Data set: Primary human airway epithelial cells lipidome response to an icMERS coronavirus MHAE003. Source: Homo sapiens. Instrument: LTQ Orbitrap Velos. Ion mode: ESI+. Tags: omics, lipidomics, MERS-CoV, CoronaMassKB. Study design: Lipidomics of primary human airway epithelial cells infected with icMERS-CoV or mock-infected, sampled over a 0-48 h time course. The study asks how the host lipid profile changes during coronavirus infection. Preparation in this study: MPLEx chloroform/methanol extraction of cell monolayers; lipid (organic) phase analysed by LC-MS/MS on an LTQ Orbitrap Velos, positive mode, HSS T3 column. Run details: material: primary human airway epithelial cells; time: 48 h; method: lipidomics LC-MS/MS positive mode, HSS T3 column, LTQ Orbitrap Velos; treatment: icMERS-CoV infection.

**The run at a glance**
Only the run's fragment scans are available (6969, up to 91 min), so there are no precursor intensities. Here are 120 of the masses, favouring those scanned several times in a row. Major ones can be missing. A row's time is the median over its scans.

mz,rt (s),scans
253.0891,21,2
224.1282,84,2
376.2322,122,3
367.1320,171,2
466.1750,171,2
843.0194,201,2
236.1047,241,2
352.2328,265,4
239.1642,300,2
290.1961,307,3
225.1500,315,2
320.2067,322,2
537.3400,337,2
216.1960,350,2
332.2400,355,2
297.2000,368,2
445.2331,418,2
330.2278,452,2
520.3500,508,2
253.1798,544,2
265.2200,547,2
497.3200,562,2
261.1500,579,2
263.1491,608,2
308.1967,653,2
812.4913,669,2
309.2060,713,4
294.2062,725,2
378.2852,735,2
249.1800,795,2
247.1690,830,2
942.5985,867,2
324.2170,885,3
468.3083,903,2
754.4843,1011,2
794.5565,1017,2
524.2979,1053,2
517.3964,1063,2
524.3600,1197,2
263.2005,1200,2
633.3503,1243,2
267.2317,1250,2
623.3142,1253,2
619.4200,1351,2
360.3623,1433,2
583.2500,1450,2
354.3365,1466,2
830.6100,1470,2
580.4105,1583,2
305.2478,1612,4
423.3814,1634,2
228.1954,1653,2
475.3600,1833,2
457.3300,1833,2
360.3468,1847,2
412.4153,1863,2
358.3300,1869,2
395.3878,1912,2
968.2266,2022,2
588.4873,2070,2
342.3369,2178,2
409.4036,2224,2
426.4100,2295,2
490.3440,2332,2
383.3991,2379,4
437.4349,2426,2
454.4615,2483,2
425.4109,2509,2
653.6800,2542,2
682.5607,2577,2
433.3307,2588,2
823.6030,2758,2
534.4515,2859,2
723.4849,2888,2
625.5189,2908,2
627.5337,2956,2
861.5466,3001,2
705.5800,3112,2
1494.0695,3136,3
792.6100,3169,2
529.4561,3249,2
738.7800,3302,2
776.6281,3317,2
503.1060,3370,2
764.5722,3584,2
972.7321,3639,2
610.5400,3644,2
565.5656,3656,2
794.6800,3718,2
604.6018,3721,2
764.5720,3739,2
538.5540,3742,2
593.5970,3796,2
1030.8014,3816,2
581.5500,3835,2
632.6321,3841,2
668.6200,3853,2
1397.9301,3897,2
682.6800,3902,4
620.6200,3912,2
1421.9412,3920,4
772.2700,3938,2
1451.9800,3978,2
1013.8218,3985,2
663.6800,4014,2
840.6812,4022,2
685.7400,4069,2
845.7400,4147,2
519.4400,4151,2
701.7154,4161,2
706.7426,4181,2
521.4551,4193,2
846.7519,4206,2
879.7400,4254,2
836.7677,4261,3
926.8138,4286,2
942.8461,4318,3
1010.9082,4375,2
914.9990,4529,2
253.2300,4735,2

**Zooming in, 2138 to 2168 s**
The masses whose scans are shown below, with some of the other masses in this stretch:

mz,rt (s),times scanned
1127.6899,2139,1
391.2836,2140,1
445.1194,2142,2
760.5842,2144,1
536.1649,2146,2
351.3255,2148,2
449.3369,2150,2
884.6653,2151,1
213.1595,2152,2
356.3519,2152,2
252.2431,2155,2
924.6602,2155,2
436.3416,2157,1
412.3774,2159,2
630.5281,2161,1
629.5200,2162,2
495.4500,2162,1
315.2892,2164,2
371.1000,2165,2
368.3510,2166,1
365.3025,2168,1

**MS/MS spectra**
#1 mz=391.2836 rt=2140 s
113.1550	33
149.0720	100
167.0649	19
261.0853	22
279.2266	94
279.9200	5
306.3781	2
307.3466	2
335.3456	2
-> Tentative composition C24H39O4+. This scan alone may not settle the call. Much of the strong signal is not assigned to this ion.

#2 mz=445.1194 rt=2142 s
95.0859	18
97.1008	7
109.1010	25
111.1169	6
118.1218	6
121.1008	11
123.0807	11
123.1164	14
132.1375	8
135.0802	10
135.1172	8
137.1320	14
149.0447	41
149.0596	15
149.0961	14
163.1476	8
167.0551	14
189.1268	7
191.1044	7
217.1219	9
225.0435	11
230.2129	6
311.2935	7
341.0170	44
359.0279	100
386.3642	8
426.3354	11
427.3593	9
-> Small ions: 163.1476 C12H19+, 149.0961 C10H13O+, 137.1320 C10H17+, 135.1172 C10H15+, 132.1375 C7H18NO+, 123.1164 C9H15+, 123.0807 C8H11O+, 121.1008 C9H13+, 118.1218 C6H16NO+, 111.1169 C8H15+, 109.1010 C8H13+, 97.1008 C7H13+, 95.0859 C7H11+. No confident formula. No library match.

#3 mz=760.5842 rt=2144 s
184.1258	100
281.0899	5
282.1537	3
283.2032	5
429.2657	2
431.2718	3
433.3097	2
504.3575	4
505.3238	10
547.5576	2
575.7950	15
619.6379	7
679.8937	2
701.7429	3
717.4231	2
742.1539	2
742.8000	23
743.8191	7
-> Tentatively the lipid PC 34:1 (C42H83NO8P, [M]+). Estimated probability 0.56.
Fragment ions: 283.2032 = C13H32O4P+

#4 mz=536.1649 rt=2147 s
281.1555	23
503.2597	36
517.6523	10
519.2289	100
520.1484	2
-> Likely siloxane background ion. This scan alone may not settle the call. Estimated probability 0.93.

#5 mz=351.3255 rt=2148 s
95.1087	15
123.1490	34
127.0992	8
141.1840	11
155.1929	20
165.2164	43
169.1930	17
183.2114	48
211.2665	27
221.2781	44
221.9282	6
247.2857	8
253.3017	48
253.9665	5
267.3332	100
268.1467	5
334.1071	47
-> Composition C23H43O2+; not identified further. This scan alone may not settle the call. Much of the strong signal is not assigned to this ion.

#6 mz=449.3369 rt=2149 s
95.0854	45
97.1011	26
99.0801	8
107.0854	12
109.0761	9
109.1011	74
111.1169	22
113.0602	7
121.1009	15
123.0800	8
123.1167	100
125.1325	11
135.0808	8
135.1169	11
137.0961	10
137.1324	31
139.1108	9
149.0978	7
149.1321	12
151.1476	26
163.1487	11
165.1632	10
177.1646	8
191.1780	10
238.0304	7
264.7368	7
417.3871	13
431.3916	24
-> Tentative formulas, best first: C26H45N2O4+ 0.60. The first would be C26H44N2O4 as [M+H]+. Assuming C26H45N2O4+: peaks explained: 177.1646 C13H21+, 165.1632 C12H21+, 163.1487 C12H19+, 151.1476 C11H19+, 149.1321 C11H17+, 139.1108 C9H15O+, 137.1324 C10H17+, 137.0961 C9H13O+, 135.1169 C10H15+, 135.0808 C9H11O+, 125.1325 C9H17+, 123.1167 C9H15+, 123.0800 C8H11O+, 121.1009 C9H13+, 113.0602 C6H9O2+, 111.1169 C8H15+, 109.1011 C8H13+, 109.0761 C6H9N2+, 107.0854 C8H11+, 99.0801 C6H11O+, 97.1011 C7H13+, 95.0854 C7H11+. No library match.

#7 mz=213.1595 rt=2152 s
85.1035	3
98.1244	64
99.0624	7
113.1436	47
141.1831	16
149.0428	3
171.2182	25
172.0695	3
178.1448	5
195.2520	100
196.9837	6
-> Composition C11H21N2O2+; not identified further. This scan alone may not settle the call. Much of the strong signal is not assigned to this ion.

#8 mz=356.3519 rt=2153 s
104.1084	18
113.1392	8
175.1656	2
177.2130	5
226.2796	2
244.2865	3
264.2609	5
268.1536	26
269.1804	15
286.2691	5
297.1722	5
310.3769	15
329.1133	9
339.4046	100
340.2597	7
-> Composition C22H46NO2+; not identified further. Much of the strong signal is not assigned to this ion.

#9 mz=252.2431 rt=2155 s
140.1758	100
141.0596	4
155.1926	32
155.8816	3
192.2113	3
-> Composition C15H30N3+; not identified further. This scan alone may not settle the call. Much of the strong signal is not assigned to this ion.

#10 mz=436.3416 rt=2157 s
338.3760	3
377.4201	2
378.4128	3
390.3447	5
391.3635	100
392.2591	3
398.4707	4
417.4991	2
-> Composition C26H46NO4+; not identified further. This scan alone may not settle the call. Much of the strong signal is not assigned to this ion.

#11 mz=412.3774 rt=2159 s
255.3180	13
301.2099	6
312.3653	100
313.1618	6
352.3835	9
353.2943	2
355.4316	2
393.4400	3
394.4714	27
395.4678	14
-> Composition C25H50NO3+; not identified further. This scan alone may not settle the call.

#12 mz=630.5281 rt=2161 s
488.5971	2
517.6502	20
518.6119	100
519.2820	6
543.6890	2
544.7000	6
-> Likely inorganic or metal-containing ion. Estimated probability 0.65.

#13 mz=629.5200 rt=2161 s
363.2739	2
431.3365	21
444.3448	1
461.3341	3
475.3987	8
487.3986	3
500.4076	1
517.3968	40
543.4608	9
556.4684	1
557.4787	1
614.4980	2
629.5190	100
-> Likely inorganic or metal-containing ion. This scan alone may not settle the call. Estimated probability 0.78.

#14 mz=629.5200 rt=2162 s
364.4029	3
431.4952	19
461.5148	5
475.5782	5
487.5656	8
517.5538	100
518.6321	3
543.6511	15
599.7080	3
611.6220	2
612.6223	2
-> Likely inorganic or metal-containing ion. Estimated probability 0.80.

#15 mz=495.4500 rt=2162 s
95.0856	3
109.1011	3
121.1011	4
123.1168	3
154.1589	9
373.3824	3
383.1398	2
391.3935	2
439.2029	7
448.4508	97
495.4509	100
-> Small ions: 154.1589 C10H20N+. Tentative formulas, best first: C30H59N2O3+ 0.35. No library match.

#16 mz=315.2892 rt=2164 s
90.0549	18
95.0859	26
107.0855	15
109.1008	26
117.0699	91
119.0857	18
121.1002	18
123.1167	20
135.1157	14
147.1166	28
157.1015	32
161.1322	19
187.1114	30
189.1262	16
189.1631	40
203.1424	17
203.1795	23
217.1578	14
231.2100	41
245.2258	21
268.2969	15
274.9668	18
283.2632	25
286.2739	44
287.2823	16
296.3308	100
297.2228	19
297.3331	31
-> Tentative composition C19H39O3+. This scan alone may not settle the call.

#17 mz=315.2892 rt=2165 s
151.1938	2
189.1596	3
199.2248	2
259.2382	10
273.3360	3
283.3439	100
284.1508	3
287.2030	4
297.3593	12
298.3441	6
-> Tentative composition C19H39O3+. This scan alone may not settle the call. Much of the strong signal is not assigned to this ion.

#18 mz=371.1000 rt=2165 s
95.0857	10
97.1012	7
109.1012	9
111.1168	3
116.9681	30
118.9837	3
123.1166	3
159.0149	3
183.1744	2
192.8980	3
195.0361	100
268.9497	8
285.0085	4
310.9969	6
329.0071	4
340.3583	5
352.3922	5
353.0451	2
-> Small ions: 109.1012 C8H13+, 97.1012 C7H13+, 95.0857 C7H11+. No confident formula. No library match.

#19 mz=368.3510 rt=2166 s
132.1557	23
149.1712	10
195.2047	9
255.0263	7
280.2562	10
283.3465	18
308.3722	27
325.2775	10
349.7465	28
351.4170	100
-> Tentative composition C23H46NO2+. This scan alone may not settle the call. Much of the strong signal is not assigned to this ion.

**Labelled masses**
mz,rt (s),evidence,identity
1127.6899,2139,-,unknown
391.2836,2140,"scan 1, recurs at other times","tentatively C24H39O4+ (the spectrum may be mixed) (perhaps background, or a peak's tail)"
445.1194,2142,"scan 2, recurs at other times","unknown (perhaps background, or a peak's tail)"
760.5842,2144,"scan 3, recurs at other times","tentatively PC 34:1, C42H83NO8P [M]+ (perhaps background, or a peak's tail)"
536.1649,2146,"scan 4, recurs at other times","probably a siloxane background ion (perhaps background, or a peak's tail)"
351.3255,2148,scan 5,probably C23H43O2+ (the spectrum may be mixed)
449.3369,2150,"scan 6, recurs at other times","unknown (perhaps background, or a peak's tail)"
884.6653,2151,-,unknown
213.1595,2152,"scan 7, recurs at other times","probably C11H21N2O2+ (the spectrum may be mixed) (perhaps background, or a peak's tail)"
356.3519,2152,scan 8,probably C22H46NO2+ (the spectrum may be mixed)
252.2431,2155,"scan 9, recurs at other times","probably C15H30N3+ (the spectrum may be mixed) (perhaps background, or a peak's tail)"
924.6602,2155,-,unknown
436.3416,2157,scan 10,probably C26H46NO4+ (the spectrum may be mixed)
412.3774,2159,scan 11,probably C25H50NO3+
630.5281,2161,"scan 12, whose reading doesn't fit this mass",unknown
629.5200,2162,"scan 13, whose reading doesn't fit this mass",unknown
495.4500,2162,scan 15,unknown
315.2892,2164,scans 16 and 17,tentatively C19H39O3+
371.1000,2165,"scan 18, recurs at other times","unknown (perhaps background, or a peak's tail)"
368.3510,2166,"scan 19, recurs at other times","tentatively C23H46NO2+ (the spectrum may be mixed) (perhaps background, or a peak's tail)"
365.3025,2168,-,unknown